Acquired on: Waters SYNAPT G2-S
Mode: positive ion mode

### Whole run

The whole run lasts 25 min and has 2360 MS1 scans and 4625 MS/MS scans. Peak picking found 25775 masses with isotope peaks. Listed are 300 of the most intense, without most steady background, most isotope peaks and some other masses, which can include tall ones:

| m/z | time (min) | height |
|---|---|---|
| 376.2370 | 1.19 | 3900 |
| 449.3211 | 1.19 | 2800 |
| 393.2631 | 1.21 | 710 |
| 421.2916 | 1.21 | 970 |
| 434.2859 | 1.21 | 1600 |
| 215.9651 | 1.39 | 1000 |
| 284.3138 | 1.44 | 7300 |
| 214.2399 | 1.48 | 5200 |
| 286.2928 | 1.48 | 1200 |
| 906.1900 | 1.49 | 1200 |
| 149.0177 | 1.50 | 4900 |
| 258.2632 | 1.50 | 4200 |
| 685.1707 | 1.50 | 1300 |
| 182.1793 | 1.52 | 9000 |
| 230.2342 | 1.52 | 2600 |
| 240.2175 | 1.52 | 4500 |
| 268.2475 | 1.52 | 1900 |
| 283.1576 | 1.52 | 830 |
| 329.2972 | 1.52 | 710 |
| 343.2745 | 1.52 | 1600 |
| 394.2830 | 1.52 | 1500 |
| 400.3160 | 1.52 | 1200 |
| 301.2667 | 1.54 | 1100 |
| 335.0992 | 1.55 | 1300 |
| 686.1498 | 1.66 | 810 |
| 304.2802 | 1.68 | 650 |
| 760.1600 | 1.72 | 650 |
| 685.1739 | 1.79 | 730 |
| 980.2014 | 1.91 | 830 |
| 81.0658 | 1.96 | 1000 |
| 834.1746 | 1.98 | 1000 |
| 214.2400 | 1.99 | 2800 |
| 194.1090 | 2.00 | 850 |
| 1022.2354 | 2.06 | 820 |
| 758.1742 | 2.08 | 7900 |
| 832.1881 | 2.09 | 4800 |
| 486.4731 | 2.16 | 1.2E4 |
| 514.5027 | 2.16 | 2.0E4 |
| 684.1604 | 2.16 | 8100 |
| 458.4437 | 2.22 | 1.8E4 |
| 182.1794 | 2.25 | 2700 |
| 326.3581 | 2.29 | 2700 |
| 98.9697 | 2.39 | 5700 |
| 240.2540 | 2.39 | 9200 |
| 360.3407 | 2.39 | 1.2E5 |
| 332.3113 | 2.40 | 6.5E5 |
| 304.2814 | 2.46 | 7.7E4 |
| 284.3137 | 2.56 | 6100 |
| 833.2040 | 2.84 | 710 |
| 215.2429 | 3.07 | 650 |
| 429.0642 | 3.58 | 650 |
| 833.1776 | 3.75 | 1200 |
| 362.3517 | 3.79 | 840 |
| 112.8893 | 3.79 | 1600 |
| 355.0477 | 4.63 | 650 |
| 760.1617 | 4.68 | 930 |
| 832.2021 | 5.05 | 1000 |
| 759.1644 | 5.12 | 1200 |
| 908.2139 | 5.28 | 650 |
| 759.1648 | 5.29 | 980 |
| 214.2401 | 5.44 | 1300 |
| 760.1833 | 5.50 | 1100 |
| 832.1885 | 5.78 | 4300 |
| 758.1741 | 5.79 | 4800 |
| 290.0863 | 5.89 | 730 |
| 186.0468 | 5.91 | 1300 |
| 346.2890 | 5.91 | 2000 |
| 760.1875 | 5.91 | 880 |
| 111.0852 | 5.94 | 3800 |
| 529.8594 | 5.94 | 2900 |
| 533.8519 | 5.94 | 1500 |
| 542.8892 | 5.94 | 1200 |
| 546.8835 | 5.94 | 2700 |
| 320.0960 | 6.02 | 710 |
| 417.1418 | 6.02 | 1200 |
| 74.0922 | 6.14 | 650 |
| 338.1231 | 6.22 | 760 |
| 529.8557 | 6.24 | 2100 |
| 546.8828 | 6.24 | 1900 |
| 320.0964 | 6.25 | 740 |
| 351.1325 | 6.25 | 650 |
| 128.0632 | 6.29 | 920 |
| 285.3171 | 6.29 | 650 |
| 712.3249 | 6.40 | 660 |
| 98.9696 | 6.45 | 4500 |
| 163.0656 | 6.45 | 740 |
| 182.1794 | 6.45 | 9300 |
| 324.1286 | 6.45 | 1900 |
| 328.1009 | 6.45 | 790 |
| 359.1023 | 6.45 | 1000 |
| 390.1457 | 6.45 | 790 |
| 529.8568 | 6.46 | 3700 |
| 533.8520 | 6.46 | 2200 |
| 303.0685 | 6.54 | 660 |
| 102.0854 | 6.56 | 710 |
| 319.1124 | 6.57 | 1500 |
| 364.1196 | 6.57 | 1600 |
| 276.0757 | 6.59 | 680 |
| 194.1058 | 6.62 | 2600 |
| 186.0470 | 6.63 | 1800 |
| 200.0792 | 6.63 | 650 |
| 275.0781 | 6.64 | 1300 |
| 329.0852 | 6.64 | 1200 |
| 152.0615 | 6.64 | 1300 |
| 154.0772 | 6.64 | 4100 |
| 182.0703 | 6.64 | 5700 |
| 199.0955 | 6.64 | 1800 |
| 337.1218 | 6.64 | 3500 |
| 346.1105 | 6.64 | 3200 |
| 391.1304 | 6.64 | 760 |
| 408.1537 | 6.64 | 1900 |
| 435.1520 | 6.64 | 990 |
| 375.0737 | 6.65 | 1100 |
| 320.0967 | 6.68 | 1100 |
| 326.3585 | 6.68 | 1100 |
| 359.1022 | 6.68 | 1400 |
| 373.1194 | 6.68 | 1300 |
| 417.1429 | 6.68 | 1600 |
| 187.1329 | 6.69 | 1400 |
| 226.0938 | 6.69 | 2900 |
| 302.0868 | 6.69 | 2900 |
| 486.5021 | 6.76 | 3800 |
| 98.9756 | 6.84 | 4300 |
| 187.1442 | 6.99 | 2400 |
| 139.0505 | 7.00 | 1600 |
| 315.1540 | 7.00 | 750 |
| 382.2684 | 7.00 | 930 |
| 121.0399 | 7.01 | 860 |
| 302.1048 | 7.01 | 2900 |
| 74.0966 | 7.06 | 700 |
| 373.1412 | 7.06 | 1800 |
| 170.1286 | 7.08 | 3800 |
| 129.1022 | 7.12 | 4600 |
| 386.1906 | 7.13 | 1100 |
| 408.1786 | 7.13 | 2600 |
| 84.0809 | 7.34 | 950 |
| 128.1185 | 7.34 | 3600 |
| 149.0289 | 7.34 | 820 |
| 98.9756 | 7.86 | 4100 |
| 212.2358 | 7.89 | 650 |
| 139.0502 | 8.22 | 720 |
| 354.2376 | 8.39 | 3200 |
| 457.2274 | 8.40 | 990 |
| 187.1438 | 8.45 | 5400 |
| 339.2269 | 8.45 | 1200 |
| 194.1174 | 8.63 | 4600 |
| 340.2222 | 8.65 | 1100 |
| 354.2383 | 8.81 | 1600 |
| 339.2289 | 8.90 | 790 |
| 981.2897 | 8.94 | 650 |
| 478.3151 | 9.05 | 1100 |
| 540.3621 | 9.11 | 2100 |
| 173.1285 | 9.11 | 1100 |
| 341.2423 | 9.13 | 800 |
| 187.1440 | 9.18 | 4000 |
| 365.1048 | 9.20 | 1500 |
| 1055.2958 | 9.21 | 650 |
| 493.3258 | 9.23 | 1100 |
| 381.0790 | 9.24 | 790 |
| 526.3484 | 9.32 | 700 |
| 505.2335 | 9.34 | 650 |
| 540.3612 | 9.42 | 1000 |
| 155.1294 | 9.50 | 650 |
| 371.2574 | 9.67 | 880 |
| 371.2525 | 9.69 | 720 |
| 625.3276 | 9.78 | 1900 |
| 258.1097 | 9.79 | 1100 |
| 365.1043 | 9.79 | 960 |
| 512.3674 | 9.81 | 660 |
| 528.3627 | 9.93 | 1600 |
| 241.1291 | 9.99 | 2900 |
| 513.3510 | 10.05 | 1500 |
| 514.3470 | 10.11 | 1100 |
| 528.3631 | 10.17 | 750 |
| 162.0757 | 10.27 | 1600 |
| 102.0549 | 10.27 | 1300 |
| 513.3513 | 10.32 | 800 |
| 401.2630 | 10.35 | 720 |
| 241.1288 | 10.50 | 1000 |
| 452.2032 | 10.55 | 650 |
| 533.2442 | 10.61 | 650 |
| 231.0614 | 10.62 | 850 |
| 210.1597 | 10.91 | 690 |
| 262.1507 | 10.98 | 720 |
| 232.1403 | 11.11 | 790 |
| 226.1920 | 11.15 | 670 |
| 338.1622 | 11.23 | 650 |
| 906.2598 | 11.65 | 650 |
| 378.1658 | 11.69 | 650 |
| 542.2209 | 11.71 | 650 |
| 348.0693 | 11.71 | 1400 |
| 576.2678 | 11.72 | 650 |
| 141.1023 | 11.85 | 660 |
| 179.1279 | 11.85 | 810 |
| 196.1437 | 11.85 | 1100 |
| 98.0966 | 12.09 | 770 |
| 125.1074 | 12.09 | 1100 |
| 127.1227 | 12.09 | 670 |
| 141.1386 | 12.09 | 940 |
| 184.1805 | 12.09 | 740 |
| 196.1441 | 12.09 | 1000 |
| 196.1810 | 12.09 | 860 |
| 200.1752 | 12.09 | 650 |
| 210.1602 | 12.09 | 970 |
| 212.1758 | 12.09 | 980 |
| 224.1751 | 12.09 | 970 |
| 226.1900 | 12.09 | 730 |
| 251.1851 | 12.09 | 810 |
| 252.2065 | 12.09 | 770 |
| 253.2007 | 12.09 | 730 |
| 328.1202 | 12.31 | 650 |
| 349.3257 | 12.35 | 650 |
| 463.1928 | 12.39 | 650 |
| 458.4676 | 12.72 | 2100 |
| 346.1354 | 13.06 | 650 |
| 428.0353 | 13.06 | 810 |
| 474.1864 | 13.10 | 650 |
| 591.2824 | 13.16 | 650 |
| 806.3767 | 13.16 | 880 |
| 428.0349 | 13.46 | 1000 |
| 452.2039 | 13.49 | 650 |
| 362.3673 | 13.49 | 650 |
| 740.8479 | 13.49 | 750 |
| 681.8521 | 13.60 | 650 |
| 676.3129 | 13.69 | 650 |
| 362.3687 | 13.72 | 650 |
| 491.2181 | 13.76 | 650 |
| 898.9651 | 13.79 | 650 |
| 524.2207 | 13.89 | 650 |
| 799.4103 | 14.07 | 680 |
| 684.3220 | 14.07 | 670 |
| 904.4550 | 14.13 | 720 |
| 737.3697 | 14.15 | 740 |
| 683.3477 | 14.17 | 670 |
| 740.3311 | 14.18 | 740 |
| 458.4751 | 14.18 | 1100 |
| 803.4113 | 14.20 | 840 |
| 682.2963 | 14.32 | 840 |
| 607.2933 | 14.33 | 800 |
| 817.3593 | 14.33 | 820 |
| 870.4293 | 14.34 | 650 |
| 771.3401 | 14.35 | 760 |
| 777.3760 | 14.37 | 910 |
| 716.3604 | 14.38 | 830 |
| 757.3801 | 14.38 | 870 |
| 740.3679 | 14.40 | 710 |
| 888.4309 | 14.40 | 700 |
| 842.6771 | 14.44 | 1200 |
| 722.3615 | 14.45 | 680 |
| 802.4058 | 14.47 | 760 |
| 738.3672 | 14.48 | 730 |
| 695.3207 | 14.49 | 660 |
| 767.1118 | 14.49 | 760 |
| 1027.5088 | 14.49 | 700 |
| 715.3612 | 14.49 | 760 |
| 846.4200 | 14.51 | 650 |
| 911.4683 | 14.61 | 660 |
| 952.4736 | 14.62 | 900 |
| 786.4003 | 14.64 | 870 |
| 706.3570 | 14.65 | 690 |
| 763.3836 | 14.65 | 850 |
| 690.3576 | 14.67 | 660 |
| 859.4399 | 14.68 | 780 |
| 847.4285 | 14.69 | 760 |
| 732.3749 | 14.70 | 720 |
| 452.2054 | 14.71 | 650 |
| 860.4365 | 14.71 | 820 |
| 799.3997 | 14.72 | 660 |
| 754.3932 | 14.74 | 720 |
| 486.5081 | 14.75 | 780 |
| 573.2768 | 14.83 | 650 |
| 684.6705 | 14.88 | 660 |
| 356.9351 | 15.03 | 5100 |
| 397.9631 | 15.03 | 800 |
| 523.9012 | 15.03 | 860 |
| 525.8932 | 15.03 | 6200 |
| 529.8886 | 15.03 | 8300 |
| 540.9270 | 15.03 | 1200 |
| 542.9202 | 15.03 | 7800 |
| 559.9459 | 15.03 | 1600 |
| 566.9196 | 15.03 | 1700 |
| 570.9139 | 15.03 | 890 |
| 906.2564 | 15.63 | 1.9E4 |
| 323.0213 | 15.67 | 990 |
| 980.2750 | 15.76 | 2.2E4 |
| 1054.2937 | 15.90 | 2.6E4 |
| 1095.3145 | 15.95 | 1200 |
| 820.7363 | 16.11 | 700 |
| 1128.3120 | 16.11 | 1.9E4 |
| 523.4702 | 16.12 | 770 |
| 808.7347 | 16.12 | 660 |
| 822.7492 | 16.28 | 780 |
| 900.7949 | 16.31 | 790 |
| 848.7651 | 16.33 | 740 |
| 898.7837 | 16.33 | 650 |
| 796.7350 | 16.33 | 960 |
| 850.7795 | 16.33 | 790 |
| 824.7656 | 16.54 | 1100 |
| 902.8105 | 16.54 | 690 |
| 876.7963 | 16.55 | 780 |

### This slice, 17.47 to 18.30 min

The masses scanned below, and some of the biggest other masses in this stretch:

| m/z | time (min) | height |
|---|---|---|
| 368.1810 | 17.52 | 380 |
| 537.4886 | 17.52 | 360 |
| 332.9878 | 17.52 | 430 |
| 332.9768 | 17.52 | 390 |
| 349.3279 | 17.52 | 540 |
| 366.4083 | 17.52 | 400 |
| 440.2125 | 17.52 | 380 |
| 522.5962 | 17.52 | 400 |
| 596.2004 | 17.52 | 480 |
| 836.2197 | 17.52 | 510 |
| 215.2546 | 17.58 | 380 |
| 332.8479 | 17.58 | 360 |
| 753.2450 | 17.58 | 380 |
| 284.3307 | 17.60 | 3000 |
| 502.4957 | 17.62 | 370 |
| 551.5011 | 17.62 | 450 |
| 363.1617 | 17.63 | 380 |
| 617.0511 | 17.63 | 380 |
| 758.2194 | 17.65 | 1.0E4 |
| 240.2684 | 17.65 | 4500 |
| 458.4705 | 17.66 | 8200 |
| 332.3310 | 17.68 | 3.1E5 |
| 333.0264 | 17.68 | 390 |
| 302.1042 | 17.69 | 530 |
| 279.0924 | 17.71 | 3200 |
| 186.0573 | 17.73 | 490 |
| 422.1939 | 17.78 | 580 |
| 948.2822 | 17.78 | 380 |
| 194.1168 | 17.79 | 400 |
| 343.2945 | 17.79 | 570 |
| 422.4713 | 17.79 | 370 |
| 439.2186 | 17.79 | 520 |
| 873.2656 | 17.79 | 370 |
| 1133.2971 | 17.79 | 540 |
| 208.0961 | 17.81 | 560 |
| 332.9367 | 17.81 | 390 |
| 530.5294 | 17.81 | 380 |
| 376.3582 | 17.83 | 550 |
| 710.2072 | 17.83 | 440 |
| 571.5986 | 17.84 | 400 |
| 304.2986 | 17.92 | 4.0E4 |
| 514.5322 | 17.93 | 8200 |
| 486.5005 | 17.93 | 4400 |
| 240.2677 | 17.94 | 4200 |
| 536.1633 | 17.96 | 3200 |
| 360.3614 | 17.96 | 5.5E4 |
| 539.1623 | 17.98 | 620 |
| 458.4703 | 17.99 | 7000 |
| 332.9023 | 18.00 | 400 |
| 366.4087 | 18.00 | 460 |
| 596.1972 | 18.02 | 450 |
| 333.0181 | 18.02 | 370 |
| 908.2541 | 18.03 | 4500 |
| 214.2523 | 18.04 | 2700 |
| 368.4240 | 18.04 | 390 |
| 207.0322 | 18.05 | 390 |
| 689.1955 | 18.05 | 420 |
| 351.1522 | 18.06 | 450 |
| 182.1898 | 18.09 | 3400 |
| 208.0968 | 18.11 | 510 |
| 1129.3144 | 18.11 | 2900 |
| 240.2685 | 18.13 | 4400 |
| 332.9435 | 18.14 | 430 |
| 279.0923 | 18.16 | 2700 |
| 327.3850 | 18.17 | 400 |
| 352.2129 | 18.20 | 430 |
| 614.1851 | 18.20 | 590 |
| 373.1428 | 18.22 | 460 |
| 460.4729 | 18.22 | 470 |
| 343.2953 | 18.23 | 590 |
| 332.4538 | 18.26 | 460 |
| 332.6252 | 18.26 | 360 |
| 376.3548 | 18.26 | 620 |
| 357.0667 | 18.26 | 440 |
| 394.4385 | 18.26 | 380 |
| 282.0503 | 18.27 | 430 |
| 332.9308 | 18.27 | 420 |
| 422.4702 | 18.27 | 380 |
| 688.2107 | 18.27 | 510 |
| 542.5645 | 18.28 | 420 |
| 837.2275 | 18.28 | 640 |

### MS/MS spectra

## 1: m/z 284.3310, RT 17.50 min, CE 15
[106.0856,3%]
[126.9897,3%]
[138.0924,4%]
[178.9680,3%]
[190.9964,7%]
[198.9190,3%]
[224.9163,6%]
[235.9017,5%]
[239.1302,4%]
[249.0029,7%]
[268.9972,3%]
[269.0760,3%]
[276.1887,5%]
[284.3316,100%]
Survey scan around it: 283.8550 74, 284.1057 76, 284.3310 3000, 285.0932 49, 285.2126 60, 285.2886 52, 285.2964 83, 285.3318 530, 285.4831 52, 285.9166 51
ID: No confident formula. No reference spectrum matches.

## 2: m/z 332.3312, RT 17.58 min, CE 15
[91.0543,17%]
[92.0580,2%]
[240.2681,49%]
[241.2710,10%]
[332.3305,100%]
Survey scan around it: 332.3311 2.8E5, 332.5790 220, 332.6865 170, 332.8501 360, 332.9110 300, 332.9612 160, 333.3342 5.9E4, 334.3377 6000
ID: Benzyl-dimethyl-tetradecylammonium, CCCCCCCCCCCCCC[N+](C)(C)Cc1ccccc1 or a close isomer (C23H42N, [M]+). Confidence 0.97. Class: Benzene and substituted derivatives.
Assigned peaks: 91.0543 C7H7+ | 240.2681 C16H34N+ (C7H8 lost) | 332.3305 C23H42N+ (precursor)

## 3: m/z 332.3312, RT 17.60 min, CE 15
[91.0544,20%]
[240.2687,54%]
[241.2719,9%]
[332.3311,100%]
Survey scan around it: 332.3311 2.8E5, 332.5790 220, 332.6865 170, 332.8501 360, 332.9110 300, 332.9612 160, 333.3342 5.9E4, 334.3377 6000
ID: Benzyl-dimethyl-tetradecylammonium, CCCCCCCCCCCCCC[N+](C)(C)Cc1ccccc1 or a close isomer (C23H42N, [M]+). Confidence 0.97. Class: Benzene and substituted derivatives.
Assigned peaks: 91.0544 C7H7+ | 240.2687 C16H34N+ (C7H8 lost) | 332.3311 C23H42N+ (precursor)

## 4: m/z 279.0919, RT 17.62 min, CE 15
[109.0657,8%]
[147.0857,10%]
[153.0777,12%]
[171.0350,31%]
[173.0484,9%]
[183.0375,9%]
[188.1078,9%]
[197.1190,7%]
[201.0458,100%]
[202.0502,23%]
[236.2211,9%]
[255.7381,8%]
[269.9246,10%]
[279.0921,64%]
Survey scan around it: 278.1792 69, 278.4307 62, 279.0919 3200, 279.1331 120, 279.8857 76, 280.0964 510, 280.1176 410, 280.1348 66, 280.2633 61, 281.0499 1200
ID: Tentatively Triphenylphosphine oxide, O=P(c1ccccc1)(c1ccccc1)c1ccccc1 (C18H15OP, [M+H]+). Confidence 0.62. Class: Benzene and substituted derivatives.
Candidates for C18H15OP [M+H]+, with the chance of each: Triphenylphosphine oxide, O=P(c1ccccc1)(c1ccccc1)c1ccccc1: 0.62 | none of these: 0.38
Assigned peaks: 201.0458 C12H10OP+ (C6H6 lost) | 279.0921 C18H16OP+ (precursor)

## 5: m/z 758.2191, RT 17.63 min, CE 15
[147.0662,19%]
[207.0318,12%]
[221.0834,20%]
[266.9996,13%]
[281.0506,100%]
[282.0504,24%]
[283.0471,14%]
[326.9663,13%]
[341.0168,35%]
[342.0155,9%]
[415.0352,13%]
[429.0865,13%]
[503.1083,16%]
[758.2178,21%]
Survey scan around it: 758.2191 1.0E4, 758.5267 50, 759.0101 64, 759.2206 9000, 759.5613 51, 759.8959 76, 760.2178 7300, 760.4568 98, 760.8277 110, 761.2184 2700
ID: Reads as siloxane background ion. Confidence 0.95.

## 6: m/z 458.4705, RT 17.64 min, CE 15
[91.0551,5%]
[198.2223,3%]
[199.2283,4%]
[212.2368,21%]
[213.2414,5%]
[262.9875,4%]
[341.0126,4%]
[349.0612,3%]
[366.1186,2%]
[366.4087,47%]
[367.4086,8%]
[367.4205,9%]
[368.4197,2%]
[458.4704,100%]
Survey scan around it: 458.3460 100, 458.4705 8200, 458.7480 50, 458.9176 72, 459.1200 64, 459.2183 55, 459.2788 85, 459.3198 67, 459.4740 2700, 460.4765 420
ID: C32H60N+; most likely C32H60N as [M]+. No structure assigned. Confidence 0.74. Class: Benzene and substituted derivatives.
Candidates for C32H60N [M]+, with the chance of each: benzyl-didodecyl-methylazanium, CCCCCCCCCCCC[N+](C)(CCCCCCCCCCCC)Cc1ccccc1: 0.38 | benzyl-dimethyl-tricosylazanium, CCCCCCCCCCCCCCCCCCCCCCC[N+](C)(C)Cc1ccccc1: 0.17 | none of these: 0.45
Assigned peaks: 91.0551 C7H7+ | 198.2223 C13H28N+ | 212.2368 C14H30N+ | 366.4087 C25H52N+ (C7H8 lost) | 368.4197 C25H54N+ (C7H6 lost) | 458.4704 C32H60N+ (precursor)

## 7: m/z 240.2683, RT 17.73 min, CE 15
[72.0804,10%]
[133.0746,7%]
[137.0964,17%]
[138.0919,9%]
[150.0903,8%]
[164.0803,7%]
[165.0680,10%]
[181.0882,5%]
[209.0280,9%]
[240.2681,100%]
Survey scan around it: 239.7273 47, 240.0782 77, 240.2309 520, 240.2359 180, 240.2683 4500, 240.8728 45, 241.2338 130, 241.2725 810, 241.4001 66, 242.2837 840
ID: Tentative composition C16H34N+. May be an in-source fragment.

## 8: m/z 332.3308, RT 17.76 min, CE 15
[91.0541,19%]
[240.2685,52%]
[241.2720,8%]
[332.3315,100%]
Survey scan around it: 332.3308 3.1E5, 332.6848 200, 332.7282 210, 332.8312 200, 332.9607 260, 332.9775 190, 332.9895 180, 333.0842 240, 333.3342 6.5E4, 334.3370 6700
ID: Benzyl-dimethyl-tetradecylammonium, CCCCCCCCCCCCCC[N+](C)(C)Cc1ccccc1 or a close isomer (C23H42N, [M]+). Confidence 0.97. Class: Benzene and substituted derivatives.
Assigned peaks: 91.0541 C7H7+ | 240.2685 C16H34N+ (C7H8 lost) | 332.3315 C23H42N+ (precursor)

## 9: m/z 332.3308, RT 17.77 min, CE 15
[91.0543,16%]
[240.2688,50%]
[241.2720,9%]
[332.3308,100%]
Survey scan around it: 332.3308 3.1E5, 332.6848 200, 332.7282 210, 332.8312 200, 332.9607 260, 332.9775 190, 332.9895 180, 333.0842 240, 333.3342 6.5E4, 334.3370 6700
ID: Benzyl-dimethyl-tetradecylammonium, CCCCCCCCCCCCCC[N+](C)(C)Cc1ccccc1 or a close isomer (C23H42N, [M]+). Confidence 0.97. Class: Benzene and substituted derivatives.
Assigned peaks: 91.0543 C7H7+ | 240.2688 C16H34N+ (C7H8 lost) | 332.3308 C23H42N+ (precursor)

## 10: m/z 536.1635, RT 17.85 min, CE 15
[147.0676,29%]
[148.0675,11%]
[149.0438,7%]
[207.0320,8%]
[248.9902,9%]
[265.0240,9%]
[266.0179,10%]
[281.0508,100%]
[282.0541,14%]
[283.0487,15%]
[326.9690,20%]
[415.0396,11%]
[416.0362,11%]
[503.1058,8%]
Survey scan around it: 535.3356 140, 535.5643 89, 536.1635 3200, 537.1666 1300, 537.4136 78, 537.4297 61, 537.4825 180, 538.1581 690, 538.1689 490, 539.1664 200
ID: Reads as siloxane background ion. Confidence 0.95.

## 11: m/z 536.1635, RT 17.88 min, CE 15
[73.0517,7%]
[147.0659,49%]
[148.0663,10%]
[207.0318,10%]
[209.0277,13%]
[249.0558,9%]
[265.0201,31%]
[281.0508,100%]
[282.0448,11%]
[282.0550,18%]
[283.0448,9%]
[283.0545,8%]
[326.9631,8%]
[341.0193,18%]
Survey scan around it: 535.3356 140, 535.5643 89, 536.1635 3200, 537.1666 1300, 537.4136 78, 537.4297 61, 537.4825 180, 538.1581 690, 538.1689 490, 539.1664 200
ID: Reads as siloxane background ion. Confidence 0.95.

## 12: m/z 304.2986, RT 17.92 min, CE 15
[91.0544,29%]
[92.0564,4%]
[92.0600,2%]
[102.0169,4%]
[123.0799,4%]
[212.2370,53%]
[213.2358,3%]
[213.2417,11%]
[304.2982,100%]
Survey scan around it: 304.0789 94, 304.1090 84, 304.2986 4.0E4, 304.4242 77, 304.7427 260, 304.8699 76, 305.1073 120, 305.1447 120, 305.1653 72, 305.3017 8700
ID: [M]+ of C21H38N; probably Benzododecinium, CCCCCCCCCCCC[N+](C)(C)Cc1ccccc1 or a near isomer. Confidence 0.88. Class: Benzene and substituted derivatives. This scan alone may not settle the call.
Assigned peaks: 91.0544 C7H7+ | 212.2370 C14H30N+ (C7H8 lost) | 304.2982 C21H38N+ (precursor)

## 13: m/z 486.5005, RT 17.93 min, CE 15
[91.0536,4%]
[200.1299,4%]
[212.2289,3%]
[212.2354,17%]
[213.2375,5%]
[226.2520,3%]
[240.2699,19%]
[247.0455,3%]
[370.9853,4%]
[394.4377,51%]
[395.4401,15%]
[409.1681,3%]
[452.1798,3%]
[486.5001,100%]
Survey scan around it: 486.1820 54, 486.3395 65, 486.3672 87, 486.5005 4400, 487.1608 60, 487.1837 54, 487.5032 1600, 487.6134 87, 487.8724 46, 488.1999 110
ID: C34H64N+; most likely C34H64N as [M]+. No structure assigned. Confidence 0.74.
Candidates for C34H64N [M]+, with the chance of each: benzyl-methyl-di(tridecyl)azanium, CCCCCCCCCCCCC[N+](C)(CCCCCCCCCCCCC)Cc1ccccc1: 0.09 | benzyl-dimethyl-pentacosylazanium, CCCCCCCCCCCCCCCCCCCCCCCCC[N+](C)(C)Cc1ccccc1: 0.08 | benzyl-tri(nonyl)azanium, CCCCCCCCC[N+](CCCCCCCCC)(CCCCCCCCC)Cc1ccccc1: 0.05 | none of these: 0.78
Assigned peaks: 91.0536 C7H7+ | 212.2354 C14H30N+ | 226.2520 C15H32N+ | 240.2699 C16H34N+ | 394.4377 C27H56N+ (C7H8 lost) | 486.5001 C34H64N+ (precursor)

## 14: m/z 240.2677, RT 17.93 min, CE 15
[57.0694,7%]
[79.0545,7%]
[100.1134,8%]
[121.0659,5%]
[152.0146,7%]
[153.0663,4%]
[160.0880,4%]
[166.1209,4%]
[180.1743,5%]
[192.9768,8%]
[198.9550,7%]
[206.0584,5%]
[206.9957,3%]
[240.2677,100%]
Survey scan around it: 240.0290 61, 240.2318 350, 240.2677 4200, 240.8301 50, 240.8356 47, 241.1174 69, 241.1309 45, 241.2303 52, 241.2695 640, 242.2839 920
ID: Tentative composition C16H34N+. May be an in-source fragment.

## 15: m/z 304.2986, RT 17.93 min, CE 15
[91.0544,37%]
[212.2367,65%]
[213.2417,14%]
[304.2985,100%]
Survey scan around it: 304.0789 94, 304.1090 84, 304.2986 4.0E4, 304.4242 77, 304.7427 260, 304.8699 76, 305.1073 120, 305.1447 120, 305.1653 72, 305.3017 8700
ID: [M]+ of C21H38N; a weak lead is Benzododecinium, CCCCCCCCCCCC[N+](C)(C)Cc1ccccc1 or something close to it. Confidence 0.64. Class: Benzene and substituted derivatives.
Assigned peaks: 91.0544 C7H7+ | 212.2367 C14H30N+ (C7H8 lost) | 304.2985 C21H38N+ (precursor)

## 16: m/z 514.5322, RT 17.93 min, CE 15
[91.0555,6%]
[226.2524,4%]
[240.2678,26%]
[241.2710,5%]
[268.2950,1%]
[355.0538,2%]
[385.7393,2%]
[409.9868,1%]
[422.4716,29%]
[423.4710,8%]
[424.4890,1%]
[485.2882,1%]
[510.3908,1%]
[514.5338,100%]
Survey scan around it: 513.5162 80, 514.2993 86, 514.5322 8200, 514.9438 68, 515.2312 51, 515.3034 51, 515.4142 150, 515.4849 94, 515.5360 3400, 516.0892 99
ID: [M]+ of C36H68N; a weak lead is benzyl-methyl-di(tetradecyl)azanium, CCCCCCCCCCCCCC[N+](C)(CCCCCCCCCCCCCC)Cc1ccccc1 or something close to it. Confidence 0.51. Class: Benzene and substituted derivatives.
Candidates for C36H68N [M]+, with the chance of each: benzyl-methyl-di(tetradecyl)azanium, CCCCCCCCCCCCCC[N+](C)(CCCCCCCCCCCCCC)Cc1ccccc1: 0.37 | CCCCCCCCCCCCCCC[N+](C)(CCCCCCCCCCCCC)Cc1ccccc1 (in silico): 0.05 | none of these: 0.58
Assigned peaks: 91.0555 C7H7+ | 226.2524 C15H32N+ | 240.2678 C16H34N+ | 422.4716 C29H60N+ (C7H8 lost) | 424.4890 C29H62N+ (C7H6 lost) | 514.5338 C36H68N+ (precursor)

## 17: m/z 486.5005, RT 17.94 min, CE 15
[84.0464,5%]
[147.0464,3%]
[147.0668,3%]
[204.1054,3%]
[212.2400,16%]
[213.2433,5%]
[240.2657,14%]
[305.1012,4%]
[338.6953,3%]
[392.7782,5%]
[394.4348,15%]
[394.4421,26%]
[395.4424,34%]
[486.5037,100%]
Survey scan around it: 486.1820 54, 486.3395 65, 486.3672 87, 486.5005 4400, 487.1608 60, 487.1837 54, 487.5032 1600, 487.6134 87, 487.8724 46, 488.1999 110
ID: Tentative composition C34H64N+. This scan alone may not settle the call. Confidence 0.72.
Candidates for C34H64N [M]+, with the chance of each: benzyl-methyl-di(tridecyl)azanium, CCCCCCCCCCCCC[N+](C)(CCCCCCCCCCCCC)Cc1ccccc1: 0.05 | benzyl-dimethyl-pentacosylazanium, CCCCCCCCCCCCCCCCCCCCCCCCC[N+](C)(C)Cc1ccccc1: 0.05 | benzyl-tri(nonyl)azanium, CCCCCCCCC[N+](CCCCCCCCC)(CCCCCCCCC)Cc1ccccc1: 0.03 | none of these: 0.87
Assigned peaks: 240.2657 C16H34N+ | 394.4348 C27H56N+ (C7H8 lost) | 394.4421 C27H56N+ (C7H8 lost) | 486.5037 C34H64N+ (precursor)

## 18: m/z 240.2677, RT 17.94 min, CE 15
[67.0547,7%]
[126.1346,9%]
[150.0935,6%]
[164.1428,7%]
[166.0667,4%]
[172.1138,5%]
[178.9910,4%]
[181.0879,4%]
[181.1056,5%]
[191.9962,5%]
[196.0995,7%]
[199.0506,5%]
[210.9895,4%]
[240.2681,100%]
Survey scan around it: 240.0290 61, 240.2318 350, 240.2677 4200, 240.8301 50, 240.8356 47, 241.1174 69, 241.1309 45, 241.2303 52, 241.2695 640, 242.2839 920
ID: Tentative composition C16H34N+. May be an in-source fragment.

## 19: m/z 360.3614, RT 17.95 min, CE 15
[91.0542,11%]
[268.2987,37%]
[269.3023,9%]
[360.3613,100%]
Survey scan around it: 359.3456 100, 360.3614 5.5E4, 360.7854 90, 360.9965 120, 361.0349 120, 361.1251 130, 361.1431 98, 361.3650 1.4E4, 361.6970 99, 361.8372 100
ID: [M]+ of C25H46N; probably Cetalkonium, CCCCCCCCCCCCCCCC[N+](C)(C)Cc1ccccc1 or a near isomer. Confidence 0.79. Class: Benzene and substituted derivatives.
Assigned peaks: 91.0542 C7H7+ | 268.2987 C18H38N+ (C7H8 lost) | 360.3613 C25H46N+ (precursor)

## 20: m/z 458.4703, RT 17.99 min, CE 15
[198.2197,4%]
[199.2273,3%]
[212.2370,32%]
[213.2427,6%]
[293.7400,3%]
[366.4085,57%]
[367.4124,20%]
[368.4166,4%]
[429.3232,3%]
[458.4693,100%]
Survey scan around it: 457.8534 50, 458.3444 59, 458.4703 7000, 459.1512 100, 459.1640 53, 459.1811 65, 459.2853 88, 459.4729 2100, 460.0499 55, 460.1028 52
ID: [M]+ of C32H60N; probably benzyl-didodecyl-methylazanium, CCCCCCCCCCCC[N+](C)(CCCCCCCCCCCC)Cc1ccccc1 or a near isomer. Confidence 0.73. Class: Benzene and substituted derivatives.
Assigned peaks: 198.2197 C13H28N+ | 212.2370 C14H30N+ | 366.4085 C25H52N+ (C7H8 lost) | 458.4693 C32H60N+ (precursor)

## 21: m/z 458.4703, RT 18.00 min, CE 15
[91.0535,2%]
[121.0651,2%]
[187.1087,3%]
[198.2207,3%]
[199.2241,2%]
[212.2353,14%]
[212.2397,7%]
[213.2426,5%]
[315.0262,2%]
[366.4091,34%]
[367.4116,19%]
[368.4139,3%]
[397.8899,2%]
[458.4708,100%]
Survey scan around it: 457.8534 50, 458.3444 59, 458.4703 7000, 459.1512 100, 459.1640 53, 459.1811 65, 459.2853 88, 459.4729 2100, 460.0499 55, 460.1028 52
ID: C32H60N+; most likely C32H60N as [M]+. No structure assigned. Confidence 0.74. Class: Benzene and substituted derivatives.
Candidates for C32H60N [M]+, with the chance of each: benzyl-didodecyl-methylazanium, CCCCCCCCCCCC[N+](C)(CCCCCCCCCCCC)Cc1ccccc1: 0.38 | benzyl-dimethyl-tricosylazanium, CCCCCCCCCCCCCCCCCCCCCCC[N+](C)(C)Cc1ccccc1: 0.20 | none of these: 0.42
Assigned peaks: 91.0535 C7H7+ | 198.2207 C13H28N+ | 212.2353 C14H30N+ | 366.4091 C25H52N+ (C7H8 lost) | 458.4708 C32H60N+ (precursor)

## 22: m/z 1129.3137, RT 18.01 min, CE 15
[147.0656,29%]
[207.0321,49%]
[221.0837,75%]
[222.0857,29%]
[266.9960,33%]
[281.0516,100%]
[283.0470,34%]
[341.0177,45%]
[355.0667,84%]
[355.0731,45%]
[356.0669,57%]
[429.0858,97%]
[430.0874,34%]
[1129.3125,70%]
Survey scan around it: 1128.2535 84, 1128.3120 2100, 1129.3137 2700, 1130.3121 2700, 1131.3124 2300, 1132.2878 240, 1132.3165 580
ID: No confident formula. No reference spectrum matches.

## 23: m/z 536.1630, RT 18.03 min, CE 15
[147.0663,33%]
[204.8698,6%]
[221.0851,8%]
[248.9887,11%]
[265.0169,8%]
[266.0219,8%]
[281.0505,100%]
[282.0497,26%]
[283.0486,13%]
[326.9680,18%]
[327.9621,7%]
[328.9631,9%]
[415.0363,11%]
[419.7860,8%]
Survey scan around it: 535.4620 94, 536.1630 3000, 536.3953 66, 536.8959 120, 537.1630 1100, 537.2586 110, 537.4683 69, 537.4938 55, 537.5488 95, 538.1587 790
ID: Reads as siloxane background ion. Confidence 0.95.

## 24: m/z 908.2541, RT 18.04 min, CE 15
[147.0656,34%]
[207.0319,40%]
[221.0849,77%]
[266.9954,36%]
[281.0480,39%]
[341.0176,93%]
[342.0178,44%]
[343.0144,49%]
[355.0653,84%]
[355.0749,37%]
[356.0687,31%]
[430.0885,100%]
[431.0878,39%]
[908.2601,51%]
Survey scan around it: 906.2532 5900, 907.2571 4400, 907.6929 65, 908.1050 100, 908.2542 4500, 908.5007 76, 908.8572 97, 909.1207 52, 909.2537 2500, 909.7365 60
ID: Reads as siloxane background ion. Confidence 0.95.

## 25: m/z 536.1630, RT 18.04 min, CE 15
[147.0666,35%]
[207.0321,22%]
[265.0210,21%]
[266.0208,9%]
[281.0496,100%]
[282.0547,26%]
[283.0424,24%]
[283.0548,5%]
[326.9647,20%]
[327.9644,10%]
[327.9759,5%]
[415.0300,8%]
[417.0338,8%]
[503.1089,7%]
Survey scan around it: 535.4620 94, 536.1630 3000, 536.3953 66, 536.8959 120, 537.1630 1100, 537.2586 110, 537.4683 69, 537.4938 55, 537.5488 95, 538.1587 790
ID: Reads as siloxane background ion. Confidence 0.95.

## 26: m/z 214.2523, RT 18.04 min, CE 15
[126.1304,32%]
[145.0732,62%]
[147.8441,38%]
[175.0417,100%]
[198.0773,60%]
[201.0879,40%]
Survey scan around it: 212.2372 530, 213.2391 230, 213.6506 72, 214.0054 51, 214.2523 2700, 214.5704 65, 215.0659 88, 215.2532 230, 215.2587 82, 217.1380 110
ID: Tentative composition C14H32N+. Much of the strong signal is not assigned to this ion.

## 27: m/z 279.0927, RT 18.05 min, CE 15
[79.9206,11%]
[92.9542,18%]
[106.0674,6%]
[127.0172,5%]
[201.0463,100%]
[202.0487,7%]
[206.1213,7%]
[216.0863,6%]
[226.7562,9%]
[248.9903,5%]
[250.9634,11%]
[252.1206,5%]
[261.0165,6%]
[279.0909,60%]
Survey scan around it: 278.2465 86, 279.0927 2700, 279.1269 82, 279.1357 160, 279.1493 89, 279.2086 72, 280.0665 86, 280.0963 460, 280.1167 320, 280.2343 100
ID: Tentatively Triphenylphosphine oxide, O=P(c1ccccc1)(c1ccccc1)c1ccccc1 (C18H15OP, [M+H]+). Confidence 0.62. Class: Benzene and substituted derivatives.
Candidates for C18H15OP [M+H]+, with the chance of each: Triphenylphosphine oxide, O=P(c1ccccc1)(c1ccccc1)c1ccccc1: 0.62 | none of these: 0.38
Assigned peaks: 201.0463 C12H10OP+ (C6H6 lost) | 279.0909 C18H16OP+ (precursor)

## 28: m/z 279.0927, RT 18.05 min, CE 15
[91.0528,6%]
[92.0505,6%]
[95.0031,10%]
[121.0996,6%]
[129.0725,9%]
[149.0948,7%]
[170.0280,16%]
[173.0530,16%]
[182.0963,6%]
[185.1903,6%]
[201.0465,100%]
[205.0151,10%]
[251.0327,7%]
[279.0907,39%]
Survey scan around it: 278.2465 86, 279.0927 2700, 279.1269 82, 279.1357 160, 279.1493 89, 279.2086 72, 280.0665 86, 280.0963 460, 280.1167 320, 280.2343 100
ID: Tentatively Triphenylphosphine oxide, O=P(c1ccccc1)(c1ccccc1)c1ccccc1 (C18H15OP, [M+H]+). Confidence 0.62. Class: Benzene and substituted derivatives.
Candidates for C18H15OP [M+H]+, with the chance of each: Triphenylphosphine oxide, O=P(c1ccccc1)(c1ccccc1)c1ccccc1: 0.62 | none of these: 0.38
Assigned peaks: 201.0465 C12H10OP+ (C6H6 lost) | 279.0907 C18H16OP+ (precursor)

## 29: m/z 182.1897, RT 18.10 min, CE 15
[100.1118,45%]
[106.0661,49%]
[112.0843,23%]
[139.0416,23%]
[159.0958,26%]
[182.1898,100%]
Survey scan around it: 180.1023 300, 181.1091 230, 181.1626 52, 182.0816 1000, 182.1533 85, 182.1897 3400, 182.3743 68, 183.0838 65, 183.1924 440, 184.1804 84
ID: Tentative composition C12H24N+.

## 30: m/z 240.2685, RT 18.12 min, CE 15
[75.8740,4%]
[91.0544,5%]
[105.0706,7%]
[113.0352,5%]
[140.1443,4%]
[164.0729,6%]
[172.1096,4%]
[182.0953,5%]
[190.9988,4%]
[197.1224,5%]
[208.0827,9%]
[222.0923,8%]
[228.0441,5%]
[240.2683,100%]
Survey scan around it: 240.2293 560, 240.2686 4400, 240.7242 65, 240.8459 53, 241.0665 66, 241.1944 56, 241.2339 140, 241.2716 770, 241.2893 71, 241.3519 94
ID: Tentative composition C16H34N+. May be an in-source fragment.

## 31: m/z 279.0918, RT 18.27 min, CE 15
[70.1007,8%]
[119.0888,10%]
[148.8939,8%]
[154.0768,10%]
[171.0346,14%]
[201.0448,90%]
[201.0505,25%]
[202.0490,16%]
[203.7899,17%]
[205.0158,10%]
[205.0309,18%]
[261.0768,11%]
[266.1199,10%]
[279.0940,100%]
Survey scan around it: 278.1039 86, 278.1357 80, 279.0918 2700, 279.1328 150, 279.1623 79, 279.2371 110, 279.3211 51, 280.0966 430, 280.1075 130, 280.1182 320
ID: Tentatively Triphenylphosphine oxide, O=P(c1ccccc1)(c1ccccc1)c1ccccc1 (C18H15OP, [M+H]+).

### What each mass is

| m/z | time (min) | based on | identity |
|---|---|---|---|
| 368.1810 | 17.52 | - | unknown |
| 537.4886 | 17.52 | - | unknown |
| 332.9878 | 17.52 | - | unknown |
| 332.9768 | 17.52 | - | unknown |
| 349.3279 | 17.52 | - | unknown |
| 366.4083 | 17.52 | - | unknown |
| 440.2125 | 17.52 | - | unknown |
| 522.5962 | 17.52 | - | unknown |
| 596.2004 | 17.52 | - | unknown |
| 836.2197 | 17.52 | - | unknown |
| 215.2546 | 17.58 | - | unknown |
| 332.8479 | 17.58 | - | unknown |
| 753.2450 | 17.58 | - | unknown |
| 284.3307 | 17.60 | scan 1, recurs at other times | unknown (perhaps background, or a peak's tail) |
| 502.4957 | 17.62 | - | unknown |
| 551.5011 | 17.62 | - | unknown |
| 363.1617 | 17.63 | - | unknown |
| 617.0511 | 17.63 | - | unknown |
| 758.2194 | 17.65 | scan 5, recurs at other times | probably a siloxane background ion (perhaps background, or a peak's tail) |
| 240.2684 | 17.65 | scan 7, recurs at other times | tentatively C16H34N+ (perhaps background, or a peak's tail) |
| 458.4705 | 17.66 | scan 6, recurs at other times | probably C32H60N [M]+ (perhaps background, or a peak's tail) |
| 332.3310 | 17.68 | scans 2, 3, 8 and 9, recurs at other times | Benzyl-dimethyl-tetradecylammonium or an isomer, C23H42N [M]+, usually a lab contaminant (perhaps background, or a peak's tail) |
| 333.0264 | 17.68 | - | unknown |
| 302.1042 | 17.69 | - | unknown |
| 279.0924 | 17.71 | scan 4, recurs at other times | tentatively Triphenylphosphine oxide, C18H15OP [M+H]+, usually a lab contaminant (perhaps background, or a peak's tail) |
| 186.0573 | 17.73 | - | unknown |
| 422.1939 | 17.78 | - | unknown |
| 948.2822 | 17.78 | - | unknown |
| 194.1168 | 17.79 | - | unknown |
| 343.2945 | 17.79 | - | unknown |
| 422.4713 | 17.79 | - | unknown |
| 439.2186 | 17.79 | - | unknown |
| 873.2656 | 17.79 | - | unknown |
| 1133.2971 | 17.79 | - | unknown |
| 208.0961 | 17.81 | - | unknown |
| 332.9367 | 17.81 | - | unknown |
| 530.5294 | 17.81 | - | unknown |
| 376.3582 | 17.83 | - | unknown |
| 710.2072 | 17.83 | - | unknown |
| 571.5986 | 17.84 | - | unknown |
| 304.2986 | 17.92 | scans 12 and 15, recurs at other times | likely Benzododecinium or an isomer, C21H38N [M]+, usually a lab contaminant (perhaps background, or a peak's tail) |
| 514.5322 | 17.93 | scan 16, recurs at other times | tentatively benzyl-methyl-di(tetradecyl)azanium or an isomer, C36H68N [M]+, usually a lab contaminant (perhaps background, or a peak's tail) |
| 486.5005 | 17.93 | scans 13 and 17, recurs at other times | probably C34H64N [M]+ (perhaps background, or a peak's tail) |
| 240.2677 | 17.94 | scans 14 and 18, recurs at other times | tentatively C16H34N+ (perhaps background, or a peak's tail) |
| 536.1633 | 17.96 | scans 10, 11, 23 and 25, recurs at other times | probably a siloxane background ion (perhaps background, or a peak's tail) |
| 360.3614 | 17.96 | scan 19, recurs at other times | likely Cetalkonium or an isomer, C25H46N [M]+, usually a lab contaminant (perhaps background, or a peak's tail) |
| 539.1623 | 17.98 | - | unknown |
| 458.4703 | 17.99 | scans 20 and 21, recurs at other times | likely benzyl-didodecyl-methylazanium or an isomer, C32H60N [M]+, usually a lab contaminant (perhaps background, or a peak's tail) |
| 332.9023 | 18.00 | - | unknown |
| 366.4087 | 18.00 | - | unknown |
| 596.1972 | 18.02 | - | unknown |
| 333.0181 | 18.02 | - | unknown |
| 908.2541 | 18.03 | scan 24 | probably a siloxane background ion |
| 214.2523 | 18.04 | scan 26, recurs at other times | tentatively C14H32N+ (the spectrum may be mixed) (perhaps background, or a peak's tail) |
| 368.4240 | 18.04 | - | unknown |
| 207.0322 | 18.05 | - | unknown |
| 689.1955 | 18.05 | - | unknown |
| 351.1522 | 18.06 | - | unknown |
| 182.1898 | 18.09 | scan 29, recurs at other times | tentatively C12H24N+ (perhaps background, or a peak's tail) |
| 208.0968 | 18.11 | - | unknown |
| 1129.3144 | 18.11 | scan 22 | unknown |
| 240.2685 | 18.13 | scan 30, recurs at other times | tentatively C16H34N+ (perhaps background, or a peak's tail) |
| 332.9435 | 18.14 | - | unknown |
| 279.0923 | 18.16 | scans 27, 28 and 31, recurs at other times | tentatively Triphenylphosphine oxide, C18H15OP [M+H]+, usually a lab contaminant (perhaps background, or a peak's tail) |
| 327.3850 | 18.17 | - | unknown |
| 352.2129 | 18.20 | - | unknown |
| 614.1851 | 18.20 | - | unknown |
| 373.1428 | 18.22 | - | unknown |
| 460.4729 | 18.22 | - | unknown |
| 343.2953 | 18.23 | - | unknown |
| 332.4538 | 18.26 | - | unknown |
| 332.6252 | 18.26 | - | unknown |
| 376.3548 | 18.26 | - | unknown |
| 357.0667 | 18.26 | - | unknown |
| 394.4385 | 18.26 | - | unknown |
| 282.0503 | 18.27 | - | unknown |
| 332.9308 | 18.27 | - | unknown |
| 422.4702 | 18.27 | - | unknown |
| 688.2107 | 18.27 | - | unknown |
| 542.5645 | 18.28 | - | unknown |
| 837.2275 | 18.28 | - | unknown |